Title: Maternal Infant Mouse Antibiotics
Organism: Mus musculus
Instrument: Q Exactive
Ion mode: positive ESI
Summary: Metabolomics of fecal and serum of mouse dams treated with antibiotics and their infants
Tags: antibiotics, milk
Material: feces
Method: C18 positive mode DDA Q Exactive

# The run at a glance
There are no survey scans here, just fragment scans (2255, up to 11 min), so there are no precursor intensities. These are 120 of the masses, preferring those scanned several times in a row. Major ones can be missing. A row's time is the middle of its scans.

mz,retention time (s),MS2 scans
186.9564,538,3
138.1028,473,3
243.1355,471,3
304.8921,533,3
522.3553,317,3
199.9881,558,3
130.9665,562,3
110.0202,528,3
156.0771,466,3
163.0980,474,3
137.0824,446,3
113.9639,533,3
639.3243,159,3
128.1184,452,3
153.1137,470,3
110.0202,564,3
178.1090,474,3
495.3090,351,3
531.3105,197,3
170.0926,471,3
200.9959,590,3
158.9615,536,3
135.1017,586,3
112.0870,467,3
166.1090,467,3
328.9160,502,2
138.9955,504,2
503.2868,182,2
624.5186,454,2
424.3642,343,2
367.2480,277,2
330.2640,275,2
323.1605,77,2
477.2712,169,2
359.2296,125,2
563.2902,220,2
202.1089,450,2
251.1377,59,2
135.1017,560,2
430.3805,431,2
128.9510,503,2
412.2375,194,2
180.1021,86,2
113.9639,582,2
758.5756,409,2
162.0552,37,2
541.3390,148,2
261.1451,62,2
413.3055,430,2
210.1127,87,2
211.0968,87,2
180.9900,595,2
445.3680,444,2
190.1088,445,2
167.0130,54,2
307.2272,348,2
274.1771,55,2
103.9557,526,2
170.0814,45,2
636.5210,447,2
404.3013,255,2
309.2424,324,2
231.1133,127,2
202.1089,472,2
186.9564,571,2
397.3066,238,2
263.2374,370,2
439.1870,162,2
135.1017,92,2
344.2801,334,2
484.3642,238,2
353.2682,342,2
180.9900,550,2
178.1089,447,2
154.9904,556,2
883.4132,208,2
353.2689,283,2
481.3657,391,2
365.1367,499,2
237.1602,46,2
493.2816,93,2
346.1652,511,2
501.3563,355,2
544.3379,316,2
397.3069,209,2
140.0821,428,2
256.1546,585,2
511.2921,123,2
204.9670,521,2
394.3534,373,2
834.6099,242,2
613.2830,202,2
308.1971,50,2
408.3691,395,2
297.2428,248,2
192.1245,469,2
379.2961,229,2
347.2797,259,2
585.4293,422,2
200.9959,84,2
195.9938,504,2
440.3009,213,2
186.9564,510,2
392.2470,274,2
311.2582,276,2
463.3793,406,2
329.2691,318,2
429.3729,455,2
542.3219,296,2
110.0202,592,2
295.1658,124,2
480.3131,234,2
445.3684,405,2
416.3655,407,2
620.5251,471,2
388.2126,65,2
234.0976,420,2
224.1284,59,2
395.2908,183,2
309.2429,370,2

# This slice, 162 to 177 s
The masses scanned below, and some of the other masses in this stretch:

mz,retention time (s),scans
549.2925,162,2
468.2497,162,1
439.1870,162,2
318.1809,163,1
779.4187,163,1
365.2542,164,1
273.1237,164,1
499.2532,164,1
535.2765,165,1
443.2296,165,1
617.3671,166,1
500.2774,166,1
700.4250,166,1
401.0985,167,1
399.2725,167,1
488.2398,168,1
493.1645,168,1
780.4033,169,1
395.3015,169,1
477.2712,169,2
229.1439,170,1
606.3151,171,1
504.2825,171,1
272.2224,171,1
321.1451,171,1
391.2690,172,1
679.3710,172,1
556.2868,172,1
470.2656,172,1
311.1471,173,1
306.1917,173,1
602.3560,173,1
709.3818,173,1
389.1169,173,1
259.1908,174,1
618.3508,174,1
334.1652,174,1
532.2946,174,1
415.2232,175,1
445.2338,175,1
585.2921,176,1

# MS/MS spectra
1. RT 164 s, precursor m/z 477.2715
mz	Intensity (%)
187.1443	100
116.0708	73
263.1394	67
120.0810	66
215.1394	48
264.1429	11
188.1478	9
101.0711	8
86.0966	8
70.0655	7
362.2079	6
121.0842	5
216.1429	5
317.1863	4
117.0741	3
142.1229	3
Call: Ion C24H37N4O6+, likely [M+H]+ of C24H36N4O6; structure open. Estimated probability 0.99. Class: Polypeptides.
Fragment ions: 362.2079: C19H28N3O4+; 263.1394: C14H19N2O3+; 215.1394: C10H19N2O3+; 187.1443: C9H19N2O2+; 120.0810: C8H10N+; 116.0708: C5H10NO2+; 101.0711: C4H9N2O+; 86.0966: C5H12N+; 70.0655: C4H8N+
Ranked candidates for C24H36N4O6 [M+H]+: CCC(C)C(NC(=O)C(N)C(C)O)C(=O)NC(Cc1ccccc1)C(=O)N1CCCC1C(=O)O (in silico), p=19%; CC(C)CC(NC(=O)C(N)C(C)O)C(=O)NC(Cc1ccccc1)C(=O)N1CCCC1C(=O)O (in silico), p=3%; other, p=78%

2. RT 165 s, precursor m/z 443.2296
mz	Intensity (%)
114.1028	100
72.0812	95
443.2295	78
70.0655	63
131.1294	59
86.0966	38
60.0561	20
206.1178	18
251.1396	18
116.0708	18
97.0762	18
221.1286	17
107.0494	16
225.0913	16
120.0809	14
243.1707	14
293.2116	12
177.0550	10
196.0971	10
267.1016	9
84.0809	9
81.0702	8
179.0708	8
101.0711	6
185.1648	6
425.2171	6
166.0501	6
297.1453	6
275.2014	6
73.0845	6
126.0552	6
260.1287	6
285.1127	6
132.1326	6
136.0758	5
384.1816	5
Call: Ion C23H31N4O5+, likely [M+H]+ of C23H30N4O5; structure open. A better scan would help confirm this. Estimated probability 0.92.
Fragment ions: 443.2295: C23H31N4O5+ precursor; 384.1816: C22H26NO5+ (loss of CH5N3); 297.1453: C14H21N2O5+; 285.1127: C17H17O4+; 275.2014: C18H27O2+; 267.1016: C17H15O3+; 260.1287: C15H18NO3+; 251.1396: C13H19N2O3+; 243.1707: C12H23N2O3+; 225.0913: C15H13O2+; 221.1286: C12H17N2O2+; 206.1178: C12H16NO2+; 196.0971: C10H14NO3+; 185.1648: C10H21N2O+; 179.0708: C10H11O3+; 177.0550: C10H9O3+; 166.0501: C8H8NO3+; 136.0758: C8H10NO+; 131.1294: C5H15N4+; 126.0552: C6H8NO2+; 120.0809: C8H10N+; 116.0708: C5H10NO2+; 114.1028: C5H12N3+; 107.0494: C7H7O+; 101.0711: C4H9N2O+; 97.0762: C5H9N2+; 86.0966: C5H12N+; 84.0809: C5H10N+; 81.0702: C6H9+; 72.0812: C4H10N+; 70.0655: C4H8N+

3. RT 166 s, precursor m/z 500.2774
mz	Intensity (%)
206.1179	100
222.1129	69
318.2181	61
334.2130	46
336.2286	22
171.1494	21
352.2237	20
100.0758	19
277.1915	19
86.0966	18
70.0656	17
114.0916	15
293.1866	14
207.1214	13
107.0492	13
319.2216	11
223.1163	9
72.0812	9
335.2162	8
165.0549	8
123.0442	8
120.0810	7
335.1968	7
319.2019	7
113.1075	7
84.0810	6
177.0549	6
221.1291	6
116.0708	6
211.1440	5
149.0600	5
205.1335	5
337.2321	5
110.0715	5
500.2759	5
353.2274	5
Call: Ion C27H38N3O6+, likely [M+H]+ of C27H37N3O6; structure open. Estimated probability 0.80. Class: Phenols.
Fragment ions: 500.2759: C27H38N3O6+ precursor; 352.2237: C18H30N3O4+; 336.2286: C18H30N3O3+; 335.1968: C18H27N2O4+; 334.2130: C18H28N3O3+; 319.2019: C18H27N2O3+; 318.2181: C18H28N3O2+; 293.1866: C16H25N2O3+; 277.1915: C16H25N2O2+; 222.1129: C12H16NO3+; 221.1291: C12H17N2O2+; 211.1440: C11H19N2O2+; 206.1179: C12H16NO2+; 205.1335: C12H17N2O+; 177.0549: C10H9O3+; 171.1494: C9H19N2O+; 165.0549: C9H9O3+; 149.0600: C9H9O2+; 123.0442: C7H7O2+; 120.0810: C8H10N+; 116.0708: C5H10NO2+; 114.0916: C6H12NO+; 113.1075: C6H13N2+; 110.0715: C5H8N3+; 107.0492: C7H7O+; 100.0758: C5H10NO+; 86.0966: C5H12N+; 84.0810: C5H10N+; 72.0812: C4H10N+; 70.0656: C4H8N+
Ranked candidates for C27H37N3O6 [M+H]+: CC(=O)NCCCCN(CCCNC(=O)CCc1ccc(O)cc1)C(=O)CCc1ccc(O)c(O)c1 (in silico), p=11%; CC(=O)NCCCCN(CCCNC(=O)CCc1ccc(O)c(O)c1)C(=O)CCc1ccc(O)cc1 (in silico), p=3%; other, p=86%

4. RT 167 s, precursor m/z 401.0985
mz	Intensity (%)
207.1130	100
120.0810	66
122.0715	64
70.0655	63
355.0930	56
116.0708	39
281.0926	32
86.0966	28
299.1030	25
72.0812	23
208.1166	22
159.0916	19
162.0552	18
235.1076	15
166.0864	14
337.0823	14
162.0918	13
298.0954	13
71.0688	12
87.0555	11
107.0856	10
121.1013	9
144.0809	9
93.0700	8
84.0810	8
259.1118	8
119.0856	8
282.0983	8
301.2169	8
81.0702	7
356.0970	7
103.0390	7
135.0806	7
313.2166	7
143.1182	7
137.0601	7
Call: Neutral losses: CH2O2 to 355.0930, CH2O2 + H2O to 337.0823. Low-mass fragments fit 159.0916 C10H11N2+, 144.0809 C10H10N+, 143.1182 C7H15N2O+, 137.0601 C8H9O2+, 135.0806 C9H11O+, 122.0715 C6H8N3+, 120.0810 C8H10N+, 119.0856 C9H11+, 116.0708 C5H10NO2+, 107.0856 C8H11+, 103.0390 C4H7O3+, 93.0700 C7H9+, 87.0555 C3H7N2O+, 86.0966 C5H12N+, 84.0810 C5H10N+, 81.0702 C6H9+, 72.0812 C4H10N+, 70.0655 C4H8N+. Often a marker: 159.0916 (tryptophan immonium), 120.0810 (phenylalanine immonium), 86.0966 (leucine or isoleucine immonium); isomers are possible. Formula: undetermined. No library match.

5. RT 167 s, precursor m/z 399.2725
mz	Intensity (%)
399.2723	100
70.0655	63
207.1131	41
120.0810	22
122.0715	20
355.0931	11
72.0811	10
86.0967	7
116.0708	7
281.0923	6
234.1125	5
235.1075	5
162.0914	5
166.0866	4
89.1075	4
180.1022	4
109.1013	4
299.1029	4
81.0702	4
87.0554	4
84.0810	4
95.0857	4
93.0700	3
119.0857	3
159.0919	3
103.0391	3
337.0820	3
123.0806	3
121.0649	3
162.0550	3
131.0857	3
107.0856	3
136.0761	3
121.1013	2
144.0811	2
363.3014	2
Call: Low-mass fragments fit 166.0866 C9H12NO2+, 159.0919 C10H11N2+, 122.0715 C6H8N3+, 120.0810 C8H10N+, 119.0857 C9H11+, 116.0708 C5H10NO2+, 109.1013 C8H13+, 95.0857 C7H11+, 93.0700 C7H9+, 89.1075 C4H13N2+, 87.0554 C3H7N2O+, 86.0967 C5H12N+, 84.0810 C5H10N+, 81.0702 C6H9+, 72.0811 C4H10N+, 70.0655 C4H8N+. Often a marker: 120.0810 (phenylalanine immonium), 70.0655 (proline immonium); isomers are possible. Formula: undetermined. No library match.

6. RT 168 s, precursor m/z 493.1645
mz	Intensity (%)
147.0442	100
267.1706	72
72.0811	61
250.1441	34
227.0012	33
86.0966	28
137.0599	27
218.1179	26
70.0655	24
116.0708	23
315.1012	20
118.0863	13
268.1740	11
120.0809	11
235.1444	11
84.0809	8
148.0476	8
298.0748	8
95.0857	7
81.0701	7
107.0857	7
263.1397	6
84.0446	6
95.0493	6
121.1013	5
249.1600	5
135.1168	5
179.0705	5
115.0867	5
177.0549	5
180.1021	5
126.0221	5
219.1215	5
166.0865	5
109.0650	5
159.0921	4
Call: Ranked ion formulas (unconfirmed): C23H29N2O8S+, score 0.58. Top candidate: [M+H]+ of C23H28N2O8S. Under C23H29N2O8S+: fragment formulas: 298.0748 C13H16NO5S+, 267.1706 C14H23N2O3+, 263.1397 C14H19N2O3+, 250.1441 C14H20NO3+, 249.1600 C14H21N2O2+, 235.1444 C13H19N2O2+, 227.0012 C9H7O5S+, 218.1179 C13H16NO2+, 180.1021 C10H14NO2+, 179.0705 C10H11O3+, 177.0549 C10H9O3+, 166.0865 C9H12NO2+, 159.0921 C10H11N2+, 147.0442 C9H7O2+, 137.0599 C8H9O2+, 135.1168 C10H15+, 126.0221 C2H8NO3S+, 120.0809 C8H10N+, 118.0863 C5H12NO2+, 116.0708 C5H10NO2+, 115.0867 C5H11N2O+, 109.0650 C7H9O+, 107.0857 C8H11+, 95.0857 C7H11+, 95.0493 C6H7O+, 86.0966 C5H12N+, 84.0809 C5H10N+, 84.0446 C4H6NO+, 81.0701 C6H9+, 72.0811 C4H10N+, 70.0655 C4H8N+. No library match.

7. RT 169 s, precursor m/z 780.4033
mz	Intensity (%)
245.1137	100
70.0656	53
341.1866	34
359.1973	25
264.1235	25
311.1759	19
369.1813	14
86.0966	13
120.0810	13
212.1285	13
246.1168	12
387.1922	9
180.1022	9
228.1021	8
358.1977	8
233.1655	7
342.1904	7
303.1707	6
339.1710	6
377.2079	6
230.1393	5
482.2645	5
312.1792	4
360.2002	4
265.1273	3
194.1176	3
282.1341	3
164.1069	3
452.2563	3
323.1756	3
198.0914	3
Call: Low-mass fragments fit 120.0810 C8H10N+, 86.0966 C5H12N+, 70.0656 C4H8N+. Often a marker: 70.0656 (proline immonium); isomers are possible. Formula: undetermined. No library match.

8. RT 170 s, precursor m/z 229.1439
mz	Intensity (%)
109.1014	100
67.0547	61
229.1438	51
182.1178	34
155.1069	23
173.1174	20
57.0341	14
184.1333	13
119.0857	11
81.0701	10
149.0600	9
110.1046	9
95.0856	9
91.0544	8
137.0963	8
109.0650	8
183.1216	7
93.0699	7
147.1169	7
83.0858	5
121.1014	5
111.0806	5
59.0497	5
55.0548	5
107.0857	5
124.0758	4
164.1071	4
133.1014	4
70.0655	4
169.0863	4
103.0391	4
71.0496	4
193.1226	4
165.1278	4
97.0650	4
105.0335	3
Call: Ion C12H21O4+, likely [M+H]+ of C12H20O4; structure open. Estimated probability 0.92.
Fragment ions: 229.1438: C12H21O4+ precursor; 173.1174: C9H17O3+ (loss of C3H4O); 155.1069: C9H15O2+ (loss of C3H6O2); 149.0600: C9H9O2+; 147.1169: C11H15+; 137.0963: C9H13O+ (loss of C3H8O3); 133.1014: C10H13+; 119.0857: C9H11+; 111.0806: C7H11O+; 109.1014: C8H13+; 109.0650: C7H9O+; 107.0857: C8H11+; 95.0856: C7H11+; 93.0699: C7H9+; 91.0544: C7H7+; 83.0858: C6H11+; 81.0701: C6H9+; 67.0547: C5H7+; 59.0497: C3H7O+; 57.0341: C3H5O+; 55.0548: C4H7+

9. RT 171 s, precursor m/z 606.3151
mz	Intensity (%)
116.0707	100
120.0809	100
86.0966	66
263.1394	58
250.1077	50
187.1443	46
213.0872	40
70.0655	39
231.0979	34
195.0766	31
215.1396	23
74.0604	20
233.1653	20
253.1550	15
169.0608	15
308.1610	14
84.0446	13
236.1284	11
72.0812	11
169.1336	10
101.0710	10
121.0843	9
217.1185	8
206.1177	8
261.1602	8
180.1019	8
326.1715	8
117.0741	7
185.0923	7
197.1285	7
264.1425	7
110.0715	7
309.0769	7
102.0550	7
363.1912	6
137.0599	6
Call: Ion C29H44N5O9+, likely [M+H]+ of C29H43N5O9; structure open. Estimated probability 0.97.
Fragment ions: 363.1912: C19H27N2O5+; 326.1715: C15H24N3O5+; 308.1610: C15H22N3O4+; 263.1394: C14H19N2O3+; 261.1602: C15H21N2O2+; 253.1550: C13H21N2O3+; 250.1077: C13H16NO4+; 236.1284: C13H18NO3+; 233.1653: C14H21N2O+; 231.0979: C9H15N2O5+; 217.1185: C9H17N2O4+; 215.1396: C10H19N2O3+; 213.0872: C9H13N2O4+; 206.1177: C12H16NO2+; 197.1285: C10H17N2O2+; 195.0766: C9H11N2O3+; 187.1443: C9H19N2O2+; 185.0923: C8H13N2O3+; 180.1019: C10H14NO2+; 169.1336: C9H17N2O+; 169.0608: C7H9N2O3+; 137.0599: C8H9O2+; 120.0809: C8H10N+; 116.0707: C5H10NO2+; 110.0715: C5H8N3+; 102.0550: C4H8NO2+; 101.0710: C4H9N2O+; 86.0966: C5H12N+; 84.0446: C4H6NO+; 74.0604: C3H8NO+; 72.0812: C4H10N+; 70.0655: C4H8N+
Ranked candidates for C29H43N5O9 [M+H]+: CC(C)CC(NC(=O)C(NC(=O)CCC(N)C(=O)O)C(C)O)C(=O)NC(Cc1ccccc1)C(=O)N1CCCC1C(=O)O (in silico), p=11%; CC(C)CC(NC(=O)C(NC(=O)C(N)CCC(=O)O)C(C)O)C(=O)NC(Cc1ccccc1)C(=O)N1CCCC1C(=O)O (in silico), p=6%; other, p=83%

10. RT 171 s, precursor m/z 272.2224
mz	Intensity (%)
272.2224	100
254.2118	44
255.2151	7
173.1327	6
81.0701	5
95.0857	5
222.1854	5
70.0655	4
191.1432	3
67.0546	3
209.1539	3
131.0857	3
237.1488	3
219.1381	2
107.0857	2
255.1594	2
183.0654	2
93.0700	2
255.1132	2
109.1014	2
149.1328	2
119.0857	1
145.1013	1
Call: Ion C15H30NO3+, likely [M+H]+ of C15H29NO3; structure open. Estimated probability 0.96.
Fragment ions: 272.2224: C15H30NO3+ precursor; 254.2118: C15H28NO2+ (loss of H2O); 222.1854: C14H24NO+; 209.1539: C13H21O2+; 191.1432: C13H19O+; 173.1327: C13H17+; 131.0857: C10H11+; 107.0857: C8H11+; 95.0857: C7H11+; 93.0700: C7H9+; 81.0701: C6H9+; 70.0655: C4H8N+; 67.0546: C5H7+
Ranked candidates for C15H29NO3 [M+H]+: COC(=O)CCCCCCCC1CCC(O)C(C)N1, p=40%; other, p=60%

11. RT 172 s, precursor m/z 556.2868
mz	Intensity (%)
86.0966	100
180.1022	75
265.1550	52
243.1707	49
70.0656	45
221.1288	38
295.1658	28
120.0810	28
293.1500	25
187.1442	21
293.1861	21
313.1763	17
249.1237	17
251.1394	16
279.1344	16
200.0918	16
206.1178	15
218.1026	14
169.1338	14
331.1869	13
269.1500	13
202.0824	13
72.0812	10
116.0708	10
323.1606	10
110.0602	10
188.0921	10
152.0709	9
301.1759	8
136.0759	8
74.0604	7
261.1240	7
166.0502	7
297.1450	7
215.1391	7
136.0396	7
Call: Ion C26H42N3O10+, likely [M+H]+ of C26H41N3O10; structure open. Estimated probability 0.95.
Fragment ions: 331.1869: C15H27N2O6+; 323.1606: C16H23N2O5+; 313.1763: C15H25N2O5+; 301.1759: C14H25N2O5+; 297.1450: C14H21N2O5+; 295.1658: C15H23N2O4+; 293.1861: C16H25N2O3+; 293.1500: C15H21N2O4+; 279.1344: C14H19N2O4+; 269.1500: C13H21N2O4+; 265.1550: C14H21N2O3+; 261.1240: C14H17N2O3+; 251.1394: C13H19N2O3+; 249.1237: C13H17N2O3+; 243.1707: C12H23N2O3+; 221.1288: C12H17N2O2+; 218.1026: C9H16NO5+; 215.1391: C10H19N2O3+; 206.1178: C12H16NO2+; 202.0824: C7H12N3O4+; 200.0918: C9H14NO4+; 188.0921: C8H14NO4+; 187.1442: C9H19N2O2+; 180.1022: C10H14NO2+; 169.1338: C9H17N2O+; 166.0502: C8H8NO3+; 152.0709: C8H10NO2+; 136.0759: C8H10NO+; 136.0396: C7H6NO2+; 120.0810: C8H10N+; 116.0708: C5H10NO2+; 110.0602: C6H8NO+; 86.0966: C5H12N+; 74.0604: C3H8NO+; 72.0812: C4H10N+; 70.0656: C4H8N+
Ranked candidates for C26H41N3O10 [M+H]+: COC(=O)C(Cc1ccccc1)NC(=O)C(CC(C)C)NC(=O)C(NCC(=O)C(O)C(O)C(O)CO)C(C)O (in silico), p=17%; other, p=83%

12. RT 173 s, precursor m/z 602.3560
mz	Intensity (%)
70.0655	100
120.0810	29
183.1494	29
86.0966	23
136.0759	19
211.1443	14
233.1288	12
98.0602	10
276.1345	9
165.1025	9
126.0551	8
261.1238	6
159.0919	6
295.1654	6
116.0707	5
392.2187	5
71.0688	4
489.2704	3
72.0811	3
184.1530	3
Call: Ion C31H48N5O7+, likely [M+H]+ of C31H47N5O7; structure open. Estimated probability 0.93. Class: Polypeptides.
Fragment ions: 392.2187: C20H30N3O5+; 295.1654: C15H23N2O4+; 276.1345: C14H18N3O3+; 261.1238: C14H17N2O3+; 233.1288: C13H17N2O2+; 211.1443: C11H19N2O2+; 183.1494: C10H19N2O+; 165.1025: C9H13N2O+; 159.0919: C10H11N2+; 136.0759: C8H10NO+; 126.0551: C6H8NO2+; 120.0810: C8H10N+; 116.0707: C5H10NO2+; 98.0602: C5H8NO+; 86.0966: C5H12N+; 70.0655: C4H8N+

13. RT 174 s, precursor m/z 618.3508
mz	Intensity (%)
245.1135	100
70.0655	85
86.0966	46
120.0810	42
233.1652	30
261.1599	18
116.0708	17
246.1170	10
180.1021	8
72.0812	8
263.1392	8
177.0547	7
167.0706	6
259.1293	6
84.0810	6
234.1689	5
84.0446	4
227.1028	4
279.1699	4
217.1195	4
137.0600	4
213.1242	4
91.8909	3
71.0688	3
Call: Ion formula C31H48N5O8+; adduct and structure open. Estimated probability 1.00. Class: Polypeptides.
Fragment ions: 263.1392: C14H19N2O3+; 261.1599: C15H21N2O2+; 259.1293: C11H19N2O5+; 245.1135: C10H17N2O5+; 233.1652: C14H21N2O+; 227.1028: C10H15N2O4+; 180.1021: C10H14NO2+; 177.0547: C10H9O3+; 167.0706: C9H11O3+; 120.0810: C8H10N+; 116.0708: C5H10NO2+; 86.0966: C5H12N+; 84.0810: C5H10N+; 84.0446: C4H6NO+; 72.0812: C4H10N+; 70.0655: C4H8N+

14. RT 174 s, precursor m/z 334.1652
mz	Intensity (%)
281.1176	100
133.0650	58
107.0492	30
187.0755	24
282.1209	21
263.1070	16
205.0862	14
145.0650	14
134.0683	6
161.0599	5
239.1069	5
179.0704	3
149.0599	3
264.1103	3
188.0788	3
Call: Ion C18H24NO5+, likely [M+NH4]+ of C18H20O5; structure open. Estimated probability 0.98.
Fragment ions: 281.1176: C18H17O3+ (loss of 2 H2O + NH3); 263.1070: C18H15O2+; 239.1069: C16H15O2+; 205.0862: C12H13O3+; 187.0755: C12H11O2+; 161.0599: C10H9O2+; 145.0650: C10H9O+; 133.0650: C9H9O+; 107.0492: C7H7O+

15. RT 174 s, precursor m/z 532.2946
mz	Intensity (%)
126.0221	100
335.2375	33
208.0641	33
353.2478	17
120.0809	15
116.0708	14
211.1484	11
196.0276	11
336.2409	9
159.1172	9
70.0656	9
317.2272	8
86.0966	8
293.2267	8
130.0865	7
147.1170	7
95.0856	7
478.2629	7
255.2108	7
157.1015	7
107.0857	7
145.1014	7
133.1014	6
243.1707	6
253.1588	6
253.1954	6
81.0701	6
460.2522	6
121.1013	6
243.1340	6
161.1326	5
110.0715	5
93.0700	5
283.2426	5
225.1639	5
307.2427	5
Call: Ion C26H46NO8S+, likely [M+H]+ of C26H45NO8S; structure open. Estimated probability 0.95.
Fragment ions: 478.2629: C26H40NO5S+ (loss of 3 H2O); 460.2522: C26H38NO4S+; 353.2478: C24H33O2+; 335.2375: C24H31O+; 317.2272: C24H29+; 307.2427: C23H31+; 283.2426: C21H31+; 255.2108: C19H27+; 253.1954: C19H25+; 253.1588: C18H21O+; 225.1639: C17H21+; 211.1484: C16H19+; 208.0641: C7H14NO4S+; 196.0276: C5H10NO5S+; 161.1326: C12H17+; 159.1172: C12H15+; 157.1015: C12H13+; 147.1170: C11H15+; 145.1014: C11H13+; 133.1014: C10H13+; 130.0865: C6H12NO2+; 126.0221: C2H8NO3S+; 120.0809: C8H10N+; 116.0708: C5H10NO2+; 107.0857: C8H11+; 95.0856: C7H11+; 93.0700: C7H9+; 86.0966: C5H12N+; 81.0701: C6H9+; 70.0656: C4H8N+
Ranked candidates for C26H45NO8S [M+H]+: CC(CCC(=O)NCCS(=O)(=O)O)C1CCC2(O)C3C(O)CC4CC(O)CC(O)C4(C)C3CCC12C, p=4%; CC(CCC(=O)NCCS(=O)(=O)O)C1CCC2C3C(O)C(O)C4CC(O)CCC4(C)C3CC(O)C12C (in silico), p=3%; CC(CCC(=O)NCCS(=O)(=O)O)C1C(O)CC2C3C(O)C(O)C4CC(O)CCC4(C)C3CCC21C (in silico), p=3%; other, p=90%

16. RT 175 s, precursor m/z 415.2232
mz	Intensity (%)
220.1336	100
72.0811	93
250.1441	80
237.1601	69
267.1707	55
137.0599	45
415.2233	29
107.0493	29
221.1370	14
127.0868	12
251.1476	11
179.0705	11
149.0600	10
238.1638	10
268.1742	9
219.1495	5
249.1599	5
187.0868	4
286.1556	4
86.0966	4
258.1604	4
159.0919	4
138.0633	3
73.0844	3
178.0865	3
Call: Ion C23H31N2O5+, likely [M+H]+ of C23H30N2O5; structure open. Estimated probability 1.00. Class: Phenols.
Fragment ions: 415.2233: C23H31N2O5+ precursor; 267.1707: C14H23N2O3+; 250.1441: C14H20NO3+; 249.1599: C14H21N2O2+; 237.1601: C13H21N2O2+; 220.1336: C13H18NO2+; 219.1495: C13H19N2O+; 187.0868: C11H11N2O+; 179.0705: C10H11O3+; 149.0600: C9H9O2+; 137.0599: C8H9O2+; 127.0868: C6H11N2O+; 107.0493: C7H7O+; 72.0811: C4H10N+
Ranked candidates for C23H30N2O5 [M+H]+: COc1cc(CCC(=O)NCCCCNC(=O)CCc2ccc(O)cc2)ccc1O (in silico), p=21%; other, p=79%

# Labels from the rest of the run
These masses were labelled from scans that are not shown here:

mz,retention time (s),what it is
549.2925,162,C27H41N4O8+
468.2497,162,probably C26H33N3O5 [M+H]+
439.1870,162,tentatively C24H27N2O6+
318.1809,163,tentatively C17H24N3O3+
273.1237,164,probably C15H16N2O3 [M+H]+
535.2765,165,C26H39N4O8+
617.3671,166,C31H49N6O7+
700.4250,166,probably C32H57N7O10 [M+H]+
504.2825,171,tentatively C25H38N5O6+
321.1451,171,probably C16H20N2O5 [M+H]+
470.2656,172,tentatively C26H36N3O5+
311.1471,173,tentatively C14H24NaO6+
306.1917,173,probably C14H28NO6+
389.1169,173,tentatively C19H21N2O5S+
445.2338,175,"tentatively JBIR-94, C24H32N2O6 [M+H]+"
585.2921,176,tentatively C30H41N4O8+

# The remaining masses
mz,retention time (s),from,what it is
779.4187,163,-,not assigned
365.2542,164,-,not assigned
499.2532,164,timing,probably [M+Na]+ of the molecule that gives 477.2712 (C24H36N4O6)
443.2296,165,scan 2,probably C23H30N4O5 [M+H]+
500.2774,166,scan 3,probably C27H37N3O6 [M+H]+
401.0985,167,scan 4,not assigned
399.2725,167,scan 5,not assigned
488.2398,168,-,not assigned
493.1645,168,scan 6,not assigned
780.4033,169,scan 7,not assigned
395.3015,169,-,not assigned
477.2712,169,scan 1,probably C24H36N4O6 [M+H]+
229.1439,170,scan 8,probably C12H20O4 [M+H]+
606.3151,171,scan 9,probably C29H43N5O9 [M+H]+
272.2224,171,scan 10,probably C15H29NO3 [M+H]+
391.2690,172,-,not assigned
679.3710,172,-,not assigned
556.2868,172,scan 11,probably C26H41N3O10 [M+H]+
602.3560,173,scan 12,probably C31H47N5O7 [M+H]+
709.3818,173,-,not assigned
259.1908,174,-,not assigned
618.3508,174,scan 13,C31H48N5O8+
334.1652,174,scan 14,probably C18H20O5 [M+NH4]+
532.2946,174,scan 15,probably C26H45NO8S [M+H]+
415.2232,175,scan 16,probably C23H30N2O5 [M+H]+

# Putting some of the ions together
- At 169 s, 2 masses probably come from one molecule, C24H36N4O6: 477.2712 [M+H]+ and 499.2532 [M+Na]+.